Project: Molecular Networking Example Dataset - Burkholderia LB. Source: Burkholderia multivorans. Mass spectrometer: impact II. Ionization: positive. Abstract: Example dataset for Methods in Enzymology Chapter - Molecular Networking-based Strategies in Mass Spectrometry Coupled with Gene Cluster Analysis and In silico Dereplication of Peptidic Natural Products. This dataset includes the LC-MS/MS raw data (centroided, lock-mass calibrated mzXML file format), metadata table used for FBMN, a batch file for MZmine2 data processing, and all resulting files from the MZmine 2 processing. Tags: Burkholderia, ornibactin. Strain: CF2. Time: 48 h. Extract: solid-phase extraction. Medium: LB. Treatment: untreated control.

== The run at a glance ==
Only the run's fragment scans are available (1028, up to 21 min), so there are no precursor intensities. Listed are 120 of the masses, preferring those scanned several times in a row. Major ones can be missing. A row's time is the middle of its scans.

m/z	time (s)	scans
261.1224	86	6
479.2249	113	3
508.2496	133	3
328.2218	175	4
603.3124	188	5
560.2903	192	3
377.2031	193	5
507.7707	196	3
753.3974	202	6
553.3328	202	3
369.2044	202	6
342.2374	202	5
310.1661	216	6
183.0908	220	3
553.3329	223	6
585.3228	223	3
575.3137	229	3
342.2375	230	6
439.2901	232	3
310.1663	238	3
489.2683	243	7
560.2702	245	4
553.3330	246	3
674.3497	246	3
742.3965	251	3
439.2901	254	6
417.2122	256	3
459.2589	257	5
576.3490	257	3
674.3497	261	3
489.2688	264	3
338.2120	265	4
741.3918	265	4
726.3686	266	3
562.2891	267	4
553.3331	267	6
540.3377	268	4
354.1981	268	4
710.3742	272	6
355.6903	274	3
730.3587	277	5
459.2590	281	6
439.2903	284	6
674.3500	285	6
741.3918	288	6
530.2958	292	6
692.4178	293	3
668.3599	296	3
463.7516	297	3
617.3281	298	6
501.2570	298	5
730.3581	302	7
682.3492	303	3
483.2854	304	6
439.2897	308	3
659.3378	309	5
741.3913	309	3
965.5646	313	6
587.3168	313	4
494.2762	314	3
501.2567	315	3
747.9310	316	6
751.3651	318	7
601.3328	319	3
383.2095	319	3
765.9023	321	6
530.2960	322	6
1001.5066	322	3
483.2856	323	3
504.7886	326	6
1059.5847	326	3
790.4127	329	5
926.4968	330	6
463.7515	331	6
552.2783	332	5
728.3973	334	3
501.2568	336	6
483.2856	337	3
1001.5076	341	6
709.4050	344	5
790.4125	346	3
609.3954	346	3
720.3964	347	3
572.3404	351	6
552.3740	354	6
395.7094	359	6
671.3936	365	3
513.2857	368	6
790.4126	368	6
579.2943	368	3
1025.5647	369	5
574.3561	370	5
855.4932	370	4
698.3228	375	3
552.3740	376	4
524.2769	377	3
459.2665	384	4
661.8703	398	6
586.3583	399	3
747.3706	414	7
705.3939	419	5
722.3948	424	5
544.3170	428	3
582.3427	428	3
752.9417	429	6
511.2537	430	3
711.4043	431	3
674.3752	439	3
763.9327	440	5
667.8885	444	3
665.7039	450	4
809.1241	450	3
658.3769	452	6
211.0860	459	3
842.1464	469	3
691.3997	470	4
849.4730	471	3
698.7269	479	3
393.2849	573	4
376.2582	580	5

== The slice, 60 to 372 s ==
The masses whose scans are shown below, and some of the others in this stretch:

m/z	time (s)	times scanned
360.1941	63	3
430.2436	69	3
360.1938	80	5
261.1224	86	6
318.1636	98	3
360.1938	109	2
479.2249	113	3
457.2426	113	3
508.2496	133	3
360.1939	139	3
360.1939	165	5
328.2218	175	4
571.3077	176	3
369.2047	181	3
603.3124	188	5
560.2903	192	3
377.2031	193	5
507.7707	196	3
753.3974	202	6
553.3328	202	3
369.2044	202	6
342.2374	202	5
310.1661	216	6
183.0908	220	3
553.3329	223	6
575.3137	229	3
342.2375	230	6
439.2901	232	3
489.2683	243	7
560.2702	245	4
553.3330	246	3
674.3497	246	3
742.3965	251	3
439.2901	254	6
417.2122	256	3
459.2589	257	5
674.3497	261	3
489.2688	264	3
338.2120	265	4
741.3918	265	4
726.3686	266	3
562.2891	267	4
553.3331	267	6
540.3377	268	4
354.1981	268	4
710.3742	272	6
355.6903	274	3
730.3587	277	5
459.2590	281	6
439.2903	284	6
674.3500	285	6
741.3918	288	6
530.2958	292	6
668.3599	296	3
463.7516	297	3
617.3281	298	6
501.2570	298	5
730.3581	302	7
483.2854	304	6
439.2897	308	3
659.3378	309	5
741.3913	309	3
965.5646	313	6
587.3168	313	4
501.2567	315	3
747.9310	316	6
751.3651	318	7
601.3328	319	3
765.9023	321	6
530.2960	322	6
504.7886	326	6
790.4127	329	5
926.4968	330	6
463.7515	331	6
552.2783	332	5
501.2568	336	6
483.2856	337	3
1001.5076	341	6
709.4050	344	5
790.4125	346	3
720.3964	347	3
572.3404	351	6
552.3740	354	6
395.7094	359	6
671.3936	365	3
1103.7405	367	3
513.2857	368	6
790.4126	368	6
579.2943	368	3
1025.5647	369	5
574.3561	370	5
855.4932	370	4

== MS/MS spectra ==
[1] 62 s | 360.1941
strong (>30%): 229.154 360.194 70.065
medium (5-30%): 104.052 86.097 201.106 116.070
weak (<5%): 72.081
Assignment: Ion C16H30N3O4S+, likely [M+H]+ of C16H29N3O4S; structure open.
Annotated peaks: 360.194 = precursor | 229.154 = C11H21N2O3+ | 201.106 = C9H17N2OS+ | 116.070 = C5H10NO2+ | 104.052 = C4H10NS+ | 86.097 = C5H12N+ | 70.065 = C4H8N+
Ranked candidates for C16H29N3O4S [M+H]+: Met-Pro-Leu, CSCCC(N)C(=O)N1CCCC1C(=O)NC(CC(C)C)C(=O)O, p=0.20 | Met-Pro-Ile, CCC(C)C(NC(=O)C1CCCN1C(=O)C(N)CCSC)C(=O)O, p=0.17 | not listed, p=0.63

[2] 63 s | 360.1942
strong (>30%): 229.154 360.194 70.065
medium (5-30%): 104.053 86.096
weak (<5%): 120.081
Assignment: Ion C16H30N3O4S+, likely [M+H]+ of C16H29N3O4S; structure open.
Annotated peaks: 360.194 = precursor | 229.154 = C11H21N2O3+ | 104.053 = C4H10NS+ | 86.096 = C5H12N+ | 70.065 = C4H8N+
Ranked candidates for C16H29N3O4S [M+H]+: Met-Pro-Leu, CSCCC(N)C(=O)N1CCCC1C(=O)NC(CC(C)C)C(=O)O, p=0.20 | Met-Pro-Ile, CCC(C)C(NC(=O)C1CCCN1C(=O)C(N)CCSC)C(=O)O, p=0.17 | not listed, p=0.63

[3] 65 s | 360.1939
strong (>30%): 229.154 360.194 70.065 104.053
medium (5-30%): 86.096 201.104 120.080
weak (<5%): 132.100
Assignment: Ion C16H30N3O4S+, likely [M+H]+ of C16H29N3O4S; structure open. Class: Carboxylic acids and derivatives.
Annotated peaks: 360.194 = precursor | 229.154 = C11H21N2O3+ | 201.104 = C9H17N2OS+ | 132.100 = C6H14NO2+ | 120.080 = C8H10N+ | 104.053 = C4H10NS+ | 86.096 = C5H12N+ | 70.065 = C4H8N+
Ranked candidates for C16H29N3O4S [M+H]+: Met-Pro-Leu, CSCCC(N)C(=O)N1CCCC1C(=O)NC(CC(C)C)C(=O)O, p=0.20 | Met-Pro-Ile, CCC(C)C(NC(=O)C1CCCN1C(=O)C(N)CCSC)C(=O)O, p=0.17 | not listed, p=0.63

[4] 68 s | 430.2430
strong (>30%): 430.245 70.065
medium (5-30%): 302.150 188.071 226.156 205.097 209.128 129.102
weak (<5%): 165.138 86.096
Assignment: [M+H]+ of C22H31N5O4; probably NCCCCC(N)C(=O)N1CCCC1C(=O)NC(Cc1c[nH]c2ccccc12)C(=O)O or a near isomer. Class: Carboxylic acids and derivatives.
Annotated peaks: 430.245 = precursor | 302.150 = C16H20N3O3+ | 209.128 = C11H17N2O2+ | 205.097 = C11H13N2O2+ | 188.071 = C11H10NO2+ | 165.138 = C10H17N2+ | 129.102 = C6H13N2O+ | 86.096 = C5H12N+ | 70.065 = C4H8N+

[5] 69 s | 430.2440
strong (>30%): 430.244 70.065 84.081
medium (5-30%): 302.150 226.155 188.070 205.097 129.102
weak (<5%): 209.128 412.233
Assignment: [M+H]+ of C22H31N5O4; probably NCCCCC(N)C(=O)N1CCCC1C(=O)NC(Cc1c[nH]c2ccccc12)C(=O)O or a near isomer. Class: Carboxylic acids and derivatives.
Annotated peaks: 430.244 = precursor | 412.233 = C22H30N5O3+ (loss of H2O) | 302.150 = C16H20N3O3+ | 226.155 = C11H20N3O2+ | 209.128 = C11H17N2O2+ | 205.097 = C11H13N2O2+ | 188.070 = C11H10NO2+ | 129.102 = C6H13N2O+ | 84.081 = C5H10N+ | 70.065 = C4H8N+

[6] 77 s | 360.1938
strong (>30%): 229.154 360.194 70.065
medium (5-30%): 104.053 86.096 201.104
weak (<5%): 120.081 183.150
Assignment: Ion C16H30N3O4S+, likely [M+H]+ of C16H29N3O4S; structure open. Class: Carboxylic acids and derivatives.
Annotated peaks: 360.194 = precursor | 229.154 = C11H21N2O3+ | 201.104 = C9H17N2OS+ | 120.081 = C8H10N+ | 104.053 = C4H10NS+ | 86.096 = C5H12N+ | 70.065 = C4H8N+
Ranked candidates for C16H29N3O4S [M+H]+: Met-Pro-Leu, CSCCC(N)C(=O)N1CCCC1C(=O)NC(CC(C)C)C(=O)O, p=0.20 | Met-Pro-Ile, CCC(C)C(NC(=O)C1CCCN1C(=O)C(N)CCSC)C(=O)O, p=0.17 | not listed, p=0.63

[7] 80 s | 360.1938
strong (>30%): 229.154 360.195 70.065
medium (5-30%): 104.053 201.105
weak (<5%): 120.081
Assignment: Ion C16H30N3O4S+, likely [M+H]+ of C16H29N3O4S; structure open.
Annotated peaks: 360.195 = precursor | 229.154 = C11H21N2O3+ | 201.105 = C9H17N2OS+ | 120.081 = C8H10N+ | 104.053 = C4H10NS+ | 70.065 = C4H8N+
Ranked candidates for C16H29N3O4S [M+H]+: Met-Pro-Leu, CSCCC(N)C(=O)N1CCCC1C(=O)NC(CC(C)C)C(=O)O, p=0.20 | Met-Pro-Ile, CCC(C)C(NC(=O)C1CCCN1C(=O)C(N)CCSC)C(=O)O, p=0.17 | not listed, p=0.63

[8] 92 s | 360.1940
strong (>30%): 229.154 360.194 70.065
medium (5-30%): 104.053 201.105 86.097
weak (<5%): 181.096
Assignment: Ion C16H30N3O4S+, likely [M+H]+ of C16H29N3O4S; structure open. Class: Carboxylic acids and derivatives.
Annotated peaks: 360.194 = precursor | 229.154 = C11H21N2O3+ | 201.105 = C9H17N2OS+ | 104.053 = C4H10NS+ | 86.097 = C5H12N+ | 70.065 = C4H8N+
Ranked candidates for C16H29N3O4S [M+H]+: Met-Pro-Leu, CSCCC(N)C(=O)N1CCCC1C(=O)NC(CC(C)C)C(=O)O, p=0.20 | Met-Pro-Ile, CCC(C)C(NC(=O)C1CCCN1C(=O)C(N)CCSC)C(=O)O, p=0.17 | not listed, p=0.63

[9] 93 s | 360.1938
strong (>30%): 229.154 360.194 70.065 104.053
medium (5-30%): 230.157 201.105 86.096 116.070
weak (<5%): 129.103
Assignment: Ion C16H30N3O4S+, likely [M+H]+ of C16H29N3O4S; structure open.
Annotated peaks: 360.194 = precursor | 229.154 = C11H21N2O3+ | 201.105 = C9H17N2OS+ | 129.103 = C6H13N2O+ | 116.070 = C5H10NO2+ | 104.053 = C4H10NS+ | 86.096 = C5H12N+ | 70.065 = C4H8N+
Ranked candidates for C16H29N3O4S [M+H]+: Met-Pro-Leu, CSCCC(N)C(=O)N1CCCC1C(=O)NC(CC(C)C)C(=O)O, p=0.20 | Met-Pro-Ile, CCC(C)C(NC(=O)C1CCCN1C(=O)C(N)CCSC)C(=O)O, p=0.17 | not listed, p=0.63

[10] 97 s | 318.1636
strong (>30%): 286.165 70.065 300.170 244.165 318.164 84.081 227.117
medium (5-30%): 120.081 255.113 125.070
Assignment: Mass differences fit C2H2O3 to 244.165. Fragments with one fitting formula: 84.081 C5H10N+, 70.065 C4H8N+. No confident formula. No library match.

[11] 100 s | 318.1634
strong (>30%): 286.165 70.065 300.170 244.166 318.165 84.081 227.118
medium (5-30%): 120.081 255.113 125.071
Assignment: Mass differences fit C2H2O3 to 244.166. Fragments with one fitting formula: 120.081 C8H10N+, 84.081 C5H10N+, 70.065 C4H8N+. No confident formula. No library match.

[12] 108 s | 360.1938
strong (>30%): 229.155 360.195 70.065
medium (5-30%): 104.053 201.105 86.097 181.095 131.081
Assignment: Ion C16H30N3O4S+, likely [M+H]+ of C16H29N3O4S; structure open.
Annotated peaks: 360.195 = precursor | 229.155 = C11H21N2O3+ | 201.105 = C9H17N2OS+ | 131.081 = C5H11N2O2+ | 104.053 = C4H10NS+ | 86.097 = C5H12N+ | 70.065 = C4H8N+
Ranked candidates for C16H29N3O4S [M+H]+: Met-Pro-Leu, CSCCC(N)C(=O)N1CCCC1C(=O)NC(CC(C)C)C(=O)O, p=0.20 | Met-Pro-Ile, CCC(C)C(NC(=O)C1CCCN1C(=O)C(N)CCSC)C(=O)O, p=0.17 | not listed, p=0.63

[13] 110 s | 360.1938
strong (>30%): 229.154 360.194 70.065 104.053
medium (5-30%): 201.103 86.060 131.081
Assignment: Ion C16H30N3O4S+, likely [M+H]+ of C16H29N3O4S; structure open.
Annotated peaks: 360.194 = precursor | 229.154 = C11H21N2O3+ | 201.103 = C9H17N2OS+ | 131.081 = C5H11N2O2+ | 104.053 = C4H10NS+ | 86.060 = C4H8NO+ | 70.065 = C4H8N+
Ranked candidates for C16H29N3O4S [M+H]+: Met-Pro-Leu, CSCCC(N)C(=O)N1CCCC1C(=O)NC(CC(C)C)C(=O)O, p=0.20 | Met-Pro-Ile, CCC(C)C(NC(=O)C1CCCN1C(=O)C(N)CCSC)C(=O)O, p=0.17 | not listed, p=0.63

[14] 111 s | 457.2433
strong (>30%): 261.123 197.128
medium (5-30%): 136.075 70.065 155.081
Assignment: Tentatively Mabetailiamide, CC(C)C1NC(=O)C2CCCN2C(=O)C(Cc2ccc(O)cc2)NC(=O)C2CCCN2C1=O or a related isomer (C24H32N4O5, [M+H]+). Class: Carboxylic acids and derivatives.
Annotated peaks: 261.123 = C14H17N2O3+ | 197.128 = C10H17N2O2+ | 155.081 = C7H11N2O2+ | 136.075 = C8H10NO+ | 70.065 = C4H8N+

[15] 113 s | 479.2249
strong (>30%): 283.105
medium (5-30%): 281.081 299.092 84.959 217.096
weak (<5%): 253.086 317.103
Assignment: Comes out with scan 14, and the two masses fit one molecule, C24H32N4O5, as [M+H]+ there and [M+Na]+ here. Tentatively Mabetailiamide, CC(C)C1NC(=O)C2CCCN2C(=O)C(Cc2ccc(O)cc2)NC(=O)C2CCCN2C1=O or a related isomer (C24H32N4O5, [M+Na]+). Class: Carboxylic acids and derivatives. This ion alone may not settle the call.
Annotated peaks: 299.092 = C17H15O5+ | 281.081 = C17H13O4+ | 253.086 = C16H13O3+

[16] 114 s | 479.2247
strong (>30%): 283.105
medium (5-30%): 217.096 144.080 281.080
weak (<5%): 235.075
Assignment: Appears at about the same time as scan 14, and the two masses fit one molecule, C24H32N4O5, as [M+H]+ there and [M+Na]+ here. Tentatively Mabetailiamide, CC(C)C1NC(=O)C2CCCN2C(=O)C(Cc2ccc(O)cc2)NC(=O)C2CCCN2C1=O or a related isomer (C24H32N4O5, [M+Na]+). Class: Carboxylic acids and derivatives. This ion alone may not settle the call.
Annotated peaks: 144.080 = C10H10N+

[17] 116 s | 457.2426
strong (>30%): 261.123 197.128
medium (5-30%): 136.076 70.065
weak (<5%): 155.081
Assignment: Tentatively Mabetailiamide, CC(C)C1NC(=O)C2CCCN2C(=O)C(Cc2ccc(O)cc2)NC(=O)C2CCCN2C1=O or a related isomer (C24H32N4O5, [M+H]+). Class: Carboxylic acids and derivatives.
Annotated peaks: 261.123 = C14H17N2O3+ | 197.128 = C10H17N2O2+ | 155.081 = C7H11N2O2+ | 136.076 = C8H10NO+ | 70.065 = C4H8N+

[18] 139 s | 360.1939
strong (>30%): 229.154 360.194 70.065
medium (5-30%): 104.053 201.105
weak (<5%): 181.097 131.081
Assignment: Ion C16H30N3O4S+, likely [M+H]+ of C16H29N3O4S; structure open.
Annotated peaks: 360.194 = precursor | 229.154 = C11H21N2O3+ | 201.105 = C9H17N2OS+ | 181.097 = C9H13N2O2+ | 104.053 = C4H10NS+ | 70.065 = C4H8N+
Ranked candidates for C16H29N3O4S [M+H]+: Met-Pro-Leu, CSCCC(N)C(=O)N1CCCC1C(=O)NC(CC(C)C)C(=O)O, p=0.20 | Met-Pro-Ile, CCC(C)C(NC(=O)C1CCCN1C(=O)C(N)CCSC)C(=O)O, p=0.17 | not listed, p=0.63

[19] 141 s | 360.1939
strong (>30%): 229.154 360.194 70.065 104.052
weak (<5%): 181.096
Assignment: Tentatively Met-Pro-Ile, CCC(C)C(NC(=O)C1CCCN1C(=O)C(N)CCSC)C(=O)O or a related isomer (C16H29N3O4S, [M+H]+).
Annotated peaks: 360.194 = precursor | 229.154 = C11H21N2O3+ | 181.096 = C9H13N2O2+ | 104.052 = C4H10NS+ | 70.065 = C4H8N+
Ranked candidates for C16H29N3O4S [M+H]+: Met-Pro-Ile, CCC(C)C(NC(=O)C1CCCN1C(=O)C(N)CCSC)C(=O)O, p=0.37 | Met-Pro-Leu, CSCCC(N)C(=O)N1CCCC1C(=O)NC(CC(C)C)C(=O)O, p=0.21 | not listed, p=0.42

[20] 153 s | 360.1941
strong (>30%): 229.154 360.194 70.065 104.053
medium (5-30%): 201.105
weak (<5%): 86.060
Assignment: Tentatively Met-Pro-Ile, CCC(C)C(NC(=O)C1CCCN1C(=O)C(N)CCSC)C(=O)O or a related isomer (C16H29N3O4S, [M+H]+).
Annotated peaks: 360.194 = precursor | 229.154 = C11H21N2O3+ | 201.105 = C9H17N2OS+ | 104.053 = C4H10NS+ | 86.060 = C4H8NO+ | 70.065 = C4H8N+

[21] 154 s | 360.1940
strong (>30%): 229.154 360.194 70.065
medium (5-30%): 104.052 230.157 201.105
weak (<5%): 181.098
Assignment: Ion C16H30N3O4S+, likely [M+H]+ of C16H29N3O4S; structure open.
Annotated peaks: 360.194 = precursor | 229.154 = C11H21N2O3+ | 201.105 = C9H17N2OS+ | 181.098 = C9H13N2O2+ | 104.052 = C4H10NS+ | 70.065 = C4H8N+
Ranked candidates for C16H29N3O4S [M+H]+: Met-Pro-Leu, CSCCC(N)C(=O)N1CCCC1C(=O)NC(CC(C)C)C(=O)O, p=0.20 | Met-Pro-Ile, CCC(C)C(NC(=O)C1CCCN1C(=O)C(N)CCSC)C(=O)O, p=0.17 | not listed, p=0.63

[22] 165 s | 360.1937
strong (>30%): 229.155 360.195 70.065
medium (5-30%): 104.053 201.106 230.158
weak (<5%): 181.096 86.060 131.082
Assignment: Ion C16H30N3O4S+, likely [M+H]+ of C16H29N3O4S; structure open.
Annotated peaks: 360.195 = precursor | 229.155 = C11H21N2O3+ | 201.106 = C9H17N2OS+ | 181.096 = C9H13N2O2+ | 104.053 = C4H10NS+ | 86.060 = C4H8NO+ | 70.065 = C4H8N+
Ranked candidates for C16H29N3O4S [M+H]+: Met-Pro-Leu, CSCCC(N)C(=O)N1CCCC1C(=O)NC(CC(C)C)C(=O)O, p=0.20 | Met-Pro-Ile, CCC(C)C(NC(=O)C1CCCN1C(=O)C(N)CCSC)C(=O)O, p=0.17 | not listed, p=0.63

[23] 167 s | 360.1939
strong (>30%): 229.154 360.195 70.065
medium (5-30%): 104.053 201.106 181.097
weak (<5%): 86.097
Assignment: Ion C16H30N3O4S+, likely [M+H]+ of C16H29N3O4S; structure open. Class: Carboxylic acids and derivatives.
Annotated peaks: 360.195 = precursor | 229.154 = C11H21N2O3+ | 201.106 = C9H17N2OS+ | 181.097 = C9H13N2O2+ | 104.053 = C4H10NS+ | 86.097 = C5H12N+ | 70.065 = C4H8N+
Ranked candidates for C16H29N3O4S [M+H]+: Met-Pro-Leu, CSCCC(N)C(=O)N1CCCC1C(=O)NC(CC(C)C)C(=O)O, p=0.20 | Met-Pro-Ile, CCC(C)C(NC(=O)C1CCCN1C(=O)C(N)CCSC)C(=O)O, p=0.17 | not listed, p=0.63

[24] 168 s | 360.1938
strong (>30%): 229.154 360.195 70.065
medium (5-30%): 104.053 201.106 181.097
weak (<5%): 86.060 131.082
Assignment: Ion C16H30N3O4S+, likely [M+H]+ of C16H29N3O4S; structure open.
Annotated peaks: 360.195 = precursor | 229.154 = C11H21N2O3+ | 201.106 = C9H17N2OS+ | 181.097 = C9H13N2O2+ | 104.053 = C4H10NS+ | 86.060 = C4H8NO+ | 70.065 = C4H8N+
Ranked candidates for C16H29N3O4S [M+H]+: Met-Pro-Leu, CSCCC(N)C(=O)N1CCCC1C(=O)NC(CC(C)C)C(=O)O, p=0.20 | Met-Pro-Ile, CCC(C)C(NC(=O)C1CCCN1C(=O)C(N)CCSC)C(=O)O, p=0.17 | not listed, p=0.63

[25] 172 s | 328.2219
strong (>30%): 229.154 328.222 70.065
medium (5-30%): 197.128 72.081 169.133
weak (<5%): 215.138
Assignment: Tentatively Diprotin B, CC(C)CC(NC(=O)C1CCCN1C(=O)C(N)C(C)C)C(=O)O or a related isomer (C16H29N3O4, [M+H]+). Class: Carboxylic acids and derivatives.
Annotated peaks: 328.222 = precursor | 229.154 = C11H21N2O3+ (loss of C5H9NO) | 197.128 = C10H17N2O2+ | 169.133 = C9H17N2O+ | 72.081 = C4H10N+ | 70.065 = C4H8N+
Ranked candidates for C16H29N3O4 [M+H]+: Diprotin B, CC(C)CC(NC(=O)C1CCCN1C(=O)C(N)C(C)C)C(=O)O, p=0.30 | CCC(C)C(NC(=O)C1CCCN1C(=O)C(N)C(C)C)C(=O)O, p=0.11 | not listed, p=0.59

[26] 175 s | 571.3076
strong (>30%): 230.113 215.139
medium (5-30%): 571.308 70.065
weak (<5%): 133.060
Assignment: Tentative composition C25H43N6O9+.
Annotated peaks: 571.308 = precursor | 230.113 = C9H16N3O4+ | 215.139 = C10H19N2O3+ | 133.060 = C4H9N2O3+ | 70.065 = C4H8N+

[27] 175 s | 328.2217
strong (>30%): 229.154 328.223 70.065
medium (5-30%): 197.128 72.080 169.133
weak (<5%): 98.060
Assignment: Tentatively Diprotin B, CC(C)CC(NC(=O)C1CCCN1C(=O)C(N)C(C)C)C(=O)O or a related isomer (C16H29N3O4, [M+H]+). Class: Carboxylic acids and derivatives.
Annotated peaks: 328.223 = precursor | 229.154 = C11H21N2O3+ (loss of C5H9NO) | 197.128 = C10H17N2O2+ | 169.133 = C9H17N2O+ | 72.080 = C4H10N+ | 70.065 = C4H8N+
Ranked candidates for C16H29N3O4 [M+H]+: Diprotin B, CC(C)CC(NC(=O)C1CCCN1C(=O)C(N)C(C)C)C(=O)O, p=0.30 | CCC(C)C(NC(=O)C1CCCN1C(=O)C(N)C(C)C)C(=O)O, p=0.11 | not listed, p=0.59

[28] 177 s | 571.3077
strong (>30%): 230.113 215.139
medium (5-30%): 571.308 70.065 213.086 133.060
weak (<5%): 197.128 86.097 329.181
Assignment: Ion C25H43N6O9+, likely [M+H]+ of C25H42N6O9; structure open.
Annotated peaks: 571.308 = precursor | 230.113 = C9H16N3O4+ | 215.139 = C10H19N2O3+ | 133.060 = C4H9N2O3+ | 70.065 = C4H8N+
Ranked candidates for C25H42N6O9 [M+H]+: CCC(C)C(NC(=O)C(N)CCC(=O)O)C(=O)NC(C(=O)N1CCCC1C(=O)NC(CC(N)=O)C(=O)O)C(C)C, p=0.13 | not listed, p=0.87

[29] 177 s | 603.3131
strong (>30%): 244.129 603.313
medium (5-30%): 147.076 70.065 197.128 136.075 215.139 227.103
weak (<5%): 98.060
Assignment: [M+H]+ of C29H42N6O8; probably CC(C)C(N)C(=O)N1CCCC1C(=O)NC(Cc1ccc(O)cc1)C(=O)N1CCCC1C(=O)NC(CCC(N)=O)C(=O)O or a near isomer. Class: Polypeptides.
Annotated peaks: 603.313 = precursor | 244.129 = C10H18N3O4+ | 215.139 = C10H19N2O3+ | 197.128 = C10H17N2O2+ | 147.076 = C5H11N2O3+ | 136.075 = C8H10NO+ | 70.065 = C4H8N+

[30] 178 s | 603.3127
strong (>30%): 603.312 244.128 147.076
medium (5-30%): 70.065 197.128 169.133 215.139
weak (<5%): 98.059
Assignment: Tentatively CC(C)C(N)C(=O)N1CCCC1C(=O)NC(Cc1ccc(O)cc1)C(=O)N1CCCC1C(=O)NC(CCC(N)=O)C(=O)O or a related isomer (C29H42N6O8, [M+H]+).
Annotated peaks: 603.312 = precursor | 244.128 = C10H18N3O4+ | 215.139 = C10H19N2O3+ | 197.128 = C10H17N2O2+ | 169.133 = C9H17N2O+ | 147.076 = C5H11N2O3+ | 70.065 = C4H8N+
Ranked candidates for C29H42N6O8 [M+H]+: CC(C)C(N)C(=O)N1CCCC1C(=O)NC(Cc1ccc(O)cc1)C(=O)N1CCCC1C(=O)NC(CCC(N)=O)C(=O)O, p=0.35 | CC(C)C(NC(=O)C1CCCN1)C(=O)NC(Cc1ccc(O)cc1)C(=O)N1CCCC1C(=O)NC(CCC(N)=O)C(=O)O (in silico), p=0.03 | not listed, p=0.62

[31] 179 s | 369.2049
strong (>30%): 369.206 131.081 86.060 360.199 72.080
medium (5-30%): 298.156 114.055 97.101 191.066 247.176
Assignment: Fragments with one fitting formula: 97.101 C7H13+, 86.060 C4H8NO+, 72.080 C4H10N+. No confident formula. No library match.

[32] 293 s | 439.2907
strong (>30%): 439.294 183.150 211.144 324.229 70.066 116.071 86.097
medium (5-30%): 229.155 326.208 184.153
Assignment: Ion C22H39N4O5+, likely [M+H]+ of C22H38N4O5; structure open. Class: Polypeptides.
Annotated peaks: 439.294 = precursor | 324.229 = C17H30N3O3+ | 229.155 = C11H21N2O3+ | 211.144 = C11H19N2O2+ | 116.071 = C5H10NO2+ | 86.097 = C5H12N+ | 70.066 = C4H8N+
Ranked candidates for C22H38N4O5 [M+H]+: CC(C)CC(N)C(=O)N1CCCC1C(=O)NC(CC(C)C)C(=O)N1CCCC1C(=O)O (in silico), p=0.07 | CCC(C)C(N)C(=O)N1CCCC1C(=O)NC(CC(C)C)C(=O)N1CCCC1C(=O)O (in silico), p=0.04 | CCC(C)C(NC(=O)C1CCCN1C(=O)C(N)CC(C)C)C(=O)N1CCCC1C(=O)O (in silico), p=0.03 | not listed, p=0.86

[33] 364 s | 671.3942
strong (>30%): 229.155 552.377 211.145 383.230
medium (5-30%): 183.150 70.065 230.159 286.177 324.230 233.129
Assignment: Fragments with one fitting formula: 70.065 C4H8N+. No confident formula. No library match.

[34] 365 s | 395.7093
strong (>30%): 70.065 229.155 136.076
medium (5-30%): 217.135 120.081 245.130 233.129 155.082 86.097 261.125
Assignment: Fragments with one fitting formula: 120.081 C8H10N+, 86.097 C5H12N+, 70.065 C4H8N+. No confident formula. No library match.

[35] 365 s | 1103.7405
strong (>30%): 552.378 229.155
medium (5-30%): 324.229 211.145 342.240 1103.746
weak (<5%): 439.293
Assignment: Ion formula C56H99N10O12+; adduct and structure open. Some main peaks are unassigned, so the spectrum may be mixed.

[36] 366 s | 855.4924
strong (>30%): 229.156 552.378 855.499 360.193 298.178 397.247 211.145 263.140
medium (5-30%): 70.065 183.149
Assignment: Ion C43H67N8O10+, likely [M+H]+ of C43H66N8O10; structure open. Class: Polypeptides. This scan alone may not settle the call.
Annotated peaks: 855.499 = precursor | 229.156 = C11H21N2O3+ | 211.145 = C11H19N2O2+ | 70.065 = C4H8N+
Ranked candidates for C43H66N8O10 [M+H]+: CC(C)C(NC(=O)C(NC(=O)C1CCCN1C(=O)C(N)C(C)O)C(C)C)C(=O)NC(C(=O)N1CCCC1C(=O)N1CCCC1C(=O)NC(Cc1ccccc1)C(=O)O)C(C)C, p=0.41 | not listed, p=0.59

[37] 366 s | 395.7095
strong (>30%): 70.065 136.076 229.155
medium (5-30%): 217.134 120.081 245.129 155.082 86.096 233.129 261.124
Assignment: Fragments with one fitting formula: 120.081 C8H10N+, 86.096 C5H12N+, 70.065 C4H8N+. No confident formula. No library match.

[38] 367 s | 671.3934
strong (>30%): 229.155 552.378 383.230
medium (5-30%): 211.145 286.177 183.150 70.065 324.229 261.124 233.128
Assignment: Fragments with one fitting formula: 70.065 C4H8N+. No confident formula. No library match.

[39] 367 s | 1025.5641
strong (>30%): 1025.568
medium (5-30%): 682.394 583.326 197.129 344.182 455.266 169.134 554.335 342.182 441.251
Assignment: Tentative composition C50H77N10O13+.
Annotated peaks: 1025.568 = precursor | 197.129 = C10H17N2O2+ | 169.134 = C9H17N2O+

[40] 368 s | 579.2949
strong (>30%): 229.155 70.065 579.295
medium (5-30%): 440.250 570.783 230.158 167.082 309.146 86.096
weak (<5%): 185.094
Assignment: Fragments with one fitting formula: 86.096 C5H12N+, 70.065 C4H8N+. No confident formula. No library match.

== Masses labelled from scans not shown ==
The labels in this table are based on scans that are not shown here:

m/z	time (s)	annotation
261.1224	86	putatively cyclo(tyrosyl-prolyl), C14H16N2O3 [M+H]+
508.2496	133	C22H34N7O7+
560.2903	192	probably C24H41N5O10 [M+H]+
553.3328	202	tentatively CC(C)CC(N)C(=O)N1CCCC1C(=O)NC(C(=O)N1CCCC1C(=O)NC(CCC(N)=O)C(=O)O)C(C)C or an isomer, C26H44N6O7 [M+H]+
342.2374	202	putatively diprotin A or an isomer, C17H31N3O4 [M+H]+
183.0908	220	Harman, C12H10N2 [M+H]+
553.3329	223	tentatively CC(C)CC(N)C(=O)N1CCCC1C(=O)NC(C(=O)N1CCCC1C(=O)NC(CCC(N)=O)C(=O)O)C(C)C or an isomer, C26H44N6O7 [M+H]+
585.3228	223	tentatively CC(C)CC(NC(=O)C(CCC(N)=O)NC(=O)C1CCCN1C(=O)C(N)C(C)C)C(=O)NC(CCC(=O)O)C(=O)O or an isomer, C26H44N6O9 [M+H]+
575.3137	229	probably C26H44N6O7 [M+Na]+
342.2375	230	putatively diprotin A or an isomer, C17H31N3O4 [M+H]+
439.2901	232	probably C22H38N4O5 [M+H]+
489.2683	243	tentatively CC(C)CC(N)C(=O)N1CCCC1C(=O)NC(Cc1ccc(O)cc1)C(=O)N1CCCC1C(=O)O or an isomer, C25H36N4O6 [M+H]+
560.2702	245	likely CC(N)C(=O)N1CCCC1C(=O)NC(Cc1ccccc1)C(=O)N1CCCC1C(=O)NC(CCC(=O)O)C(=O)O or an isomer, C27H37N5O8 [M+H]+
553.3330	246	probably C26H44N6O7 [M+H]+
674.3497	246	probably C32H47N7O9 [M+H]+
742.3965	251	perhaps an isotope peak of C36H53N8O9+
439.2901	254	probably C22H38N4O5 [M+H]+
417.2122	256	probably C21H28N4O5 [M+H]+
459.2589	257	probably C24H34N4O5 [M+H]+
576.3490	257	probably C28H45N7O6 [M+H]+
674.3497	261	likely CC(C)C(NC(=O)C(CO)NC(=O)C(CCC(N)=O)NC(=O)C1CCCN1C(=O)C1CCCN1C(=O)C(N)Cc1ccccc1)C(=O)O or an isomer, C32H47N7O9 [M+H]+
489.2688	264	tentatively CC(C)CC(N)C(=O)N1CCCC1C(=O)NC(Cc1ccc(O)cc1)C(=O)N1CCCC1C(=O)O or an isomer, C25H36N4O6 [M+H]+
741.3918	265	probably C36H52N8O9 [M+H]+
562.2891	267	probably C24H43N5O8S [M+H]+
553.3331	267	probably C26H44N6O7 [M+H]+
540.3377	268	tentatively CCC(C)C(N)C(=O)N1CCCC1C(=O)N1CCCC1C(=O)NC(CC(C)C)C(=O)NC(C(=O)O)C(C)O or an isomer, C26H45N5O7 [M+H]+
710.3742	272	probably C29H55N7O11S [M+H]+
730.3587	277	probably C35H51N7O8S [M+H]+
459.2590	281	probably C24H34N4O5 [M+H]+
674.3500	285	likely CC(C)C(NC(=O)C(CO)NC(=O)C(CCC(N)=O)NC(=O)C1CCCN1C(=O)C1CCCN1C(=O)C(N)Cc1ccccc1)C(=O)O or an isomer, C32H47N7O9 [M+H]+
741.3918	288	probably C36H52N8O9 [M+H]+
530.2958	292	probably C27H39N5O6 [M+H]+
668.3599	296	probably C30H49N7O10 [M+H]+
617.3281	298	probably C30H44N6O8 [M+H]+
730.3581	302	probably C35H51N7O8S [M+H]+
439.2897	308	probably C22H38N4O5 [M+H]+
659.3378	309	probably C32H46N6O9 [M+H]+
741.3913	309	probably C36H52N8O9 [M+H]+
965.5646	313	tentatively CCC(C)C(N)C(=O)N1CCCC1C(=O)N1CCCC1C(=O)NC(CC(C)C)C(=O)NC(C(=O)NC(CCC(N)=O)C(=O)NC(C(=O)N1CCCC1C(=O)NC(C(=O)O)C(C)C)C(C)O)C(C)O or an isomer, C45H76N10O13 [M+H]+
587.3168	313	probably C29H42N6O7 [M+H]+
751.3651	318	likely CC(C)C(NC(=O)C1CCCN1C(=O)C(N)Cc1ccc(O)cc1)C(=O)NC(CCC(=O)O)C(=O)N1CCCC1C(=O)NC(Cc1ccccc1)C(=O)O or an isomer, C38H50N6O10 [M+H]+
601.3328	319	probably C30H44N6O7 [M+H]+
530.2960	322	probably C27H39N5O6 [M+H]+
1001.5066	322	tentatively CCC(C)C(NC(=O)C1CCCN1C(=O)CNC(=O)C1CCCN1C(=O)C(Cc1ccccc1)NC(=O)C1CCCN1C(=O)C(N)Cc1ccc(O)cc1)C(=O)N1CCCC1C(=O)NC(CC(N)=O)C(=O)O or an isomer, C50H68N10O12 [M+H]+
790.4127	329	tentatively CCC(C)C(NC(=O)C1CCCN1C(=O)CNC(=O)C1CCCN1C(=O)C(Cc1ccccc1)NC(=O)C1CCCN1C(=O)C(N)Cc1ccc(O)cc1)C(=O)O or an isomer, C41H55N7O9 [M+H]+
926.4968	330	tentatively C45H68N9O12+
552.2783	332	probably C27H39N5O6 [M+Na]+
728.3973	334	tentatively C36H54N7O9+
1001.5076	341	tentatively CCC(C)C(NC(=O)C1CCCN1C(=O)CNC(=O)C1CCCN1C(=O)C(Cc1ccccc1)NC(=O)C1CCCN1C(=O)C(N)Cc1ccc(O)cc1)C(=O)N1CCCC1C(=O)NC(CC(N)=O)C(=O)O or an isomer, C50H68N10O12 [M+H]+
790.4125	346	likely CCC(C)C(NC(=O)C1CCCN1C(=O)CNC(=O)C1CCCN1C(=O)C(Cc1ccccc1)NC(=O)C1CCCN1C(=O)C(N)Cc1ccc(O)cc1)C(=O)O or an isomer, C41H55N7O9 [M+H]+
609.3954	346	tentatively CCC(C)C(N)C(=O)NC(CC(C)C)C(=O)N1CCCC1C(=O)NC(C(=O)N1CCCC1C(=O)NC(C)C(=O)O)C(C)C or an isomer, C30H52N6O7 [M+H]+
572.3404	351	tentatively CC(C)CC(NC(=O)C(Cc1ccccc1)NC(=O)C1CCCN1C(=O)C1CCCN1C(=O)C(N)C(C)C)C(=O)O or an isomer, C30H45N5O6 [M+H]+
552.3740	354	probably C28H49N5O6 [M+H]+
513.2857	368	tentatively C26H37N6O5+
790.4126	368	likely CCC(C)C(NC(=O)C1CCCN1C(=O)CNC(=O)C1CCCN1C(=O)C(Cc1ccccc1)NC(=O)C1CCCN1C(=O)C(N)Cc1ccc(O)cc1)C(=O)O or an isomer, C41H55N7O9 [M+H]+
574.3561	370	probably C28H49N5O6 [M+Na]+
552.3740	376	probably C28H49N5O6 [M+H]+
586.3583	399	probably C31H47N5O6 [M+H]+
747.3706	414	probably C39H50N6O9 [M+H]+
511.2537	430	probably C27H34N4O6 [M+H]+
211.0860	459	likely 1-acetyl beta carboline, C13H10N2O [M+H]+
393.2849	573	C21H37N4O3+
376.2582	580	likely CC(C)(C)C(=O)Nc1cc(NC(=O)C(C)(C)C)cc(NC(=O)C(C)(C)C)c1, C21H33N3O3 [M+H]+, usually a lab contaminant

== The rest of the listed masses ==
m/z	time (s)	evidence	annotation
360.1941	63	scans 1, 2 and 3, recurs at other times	probably C16H29N3O4S [M+H]+ (perhaps background, or a peak's tail)
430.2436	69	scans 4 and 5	likely NCCCCC(N)C(=O)N1CCCC1C(=O)NC(Cc1c[nH]c2ccccc12)C(=O)O or an isomer, C22H31N5O4 [M+H]+
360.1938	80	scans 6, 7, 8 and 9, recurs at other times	probably C16H29N3O4S [M+H]+ (perhaps background, or a peak's tail)
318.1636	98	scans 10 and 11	unassigned
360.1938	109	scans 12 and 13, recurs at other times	probably C16H29N3O4S [M+H]+ (perhaps background, or a peak's tail)
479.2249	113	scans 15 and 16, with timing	probably [M+Na]+ of the molecule that gives 457.2426 (tentatively Mabetailiamide or an isomer)
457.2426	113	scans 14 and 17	tentatively Mabetailiamide or an isomer, C24H32N4O5 [M+H]+
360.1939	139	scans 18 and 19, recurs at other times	tentatively Met-Pro-Ile or an isomer, C16H29N3O4S [M+H]+ (perhaps background, or a peak's tail)
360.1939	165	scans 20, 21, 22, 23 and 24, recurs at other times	tentatively Met-Pro-Ile or an isomer, C16H29N3O4S [M+H]+ (perhaps background, or a peak's tail)
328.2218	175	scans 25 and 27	tentatively Diprotin B or an isomer, C16H29N3O4 [M+H]+
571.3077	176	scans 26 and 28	probably C25H42N6O9 [M+H]+
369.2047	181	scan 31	unassigned
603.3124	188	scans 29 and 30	likely CC(C)C(N)C(=O)N1CCCC1C(=O)NC(Cc1ccc(O)cc1)C(=O)N1CCCC1C(=O)NC(CCC(N)=O)C(=O)O or an isomer, C29H42N6O8 [M+H]+
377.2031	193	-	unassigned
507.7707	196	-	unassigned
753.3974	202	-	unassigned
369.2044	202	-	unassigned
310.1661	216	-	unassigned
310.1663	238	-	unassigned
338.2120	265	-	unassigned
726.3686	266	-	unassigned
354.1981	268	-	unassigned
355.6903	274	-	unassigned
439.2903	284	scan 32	probably C22H38N4O5 [M+H]+
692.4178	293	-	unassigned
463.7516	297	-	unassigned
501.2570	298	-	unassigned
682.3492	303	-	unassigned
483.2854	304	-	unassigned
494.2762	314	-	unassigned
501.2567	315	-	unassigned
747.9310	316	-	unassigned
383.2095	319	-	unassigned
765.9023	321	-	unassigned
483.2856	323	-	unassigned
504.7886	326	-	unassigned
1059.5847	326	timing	probably [2M+H]+ of the molecule that gives 530.2960 (C27H39N5O6)
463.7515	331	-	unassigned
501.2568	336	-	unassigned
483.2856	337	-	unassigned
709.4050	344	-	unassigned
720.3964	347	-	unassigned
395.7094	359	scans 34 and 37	unassigned
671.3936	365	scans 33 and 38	unassigned
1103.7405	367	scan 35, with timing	probably [2M+H]+ of the molecule that gives 574.3561 (C28H49N5O6)
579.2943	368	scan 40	unassigned
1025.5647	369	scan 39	tentatively C50H77N10O13+
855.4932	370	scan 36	probably C43H66N8O10 [M+H]+
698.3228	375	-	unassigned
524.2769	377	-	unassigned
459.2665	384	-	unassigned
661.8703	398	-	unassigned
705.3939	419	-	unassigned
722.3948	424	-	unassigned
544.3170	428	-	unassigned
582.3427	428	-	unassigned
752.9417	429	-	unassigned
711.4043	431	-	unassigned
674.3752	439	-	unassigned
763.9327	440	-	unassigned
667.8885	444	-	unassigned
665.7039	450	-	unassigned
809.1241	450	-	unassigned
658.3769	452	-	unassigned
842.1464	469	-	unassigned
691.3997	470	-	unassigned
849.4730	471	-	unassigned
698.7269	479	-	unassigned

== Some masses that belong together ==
- At 113 s, 2 masses probably come from one molecule, tentatively Mabetailiamide or an isomer (C24H32N4O5): 457.2426 [M+H]+ and 479.2249 [M+Na]+.
- At 322 s, 2 masses probably come from one molecule, C27H39N5O6: 530.2960 [M+H]+ and 1059.5847 [2M+H]+.
- At 370 s, 2 masses probably come from one molecule, C28H49N5O6: 574.3561 [M+Na]+ and 1103.7405 [2M+H]+.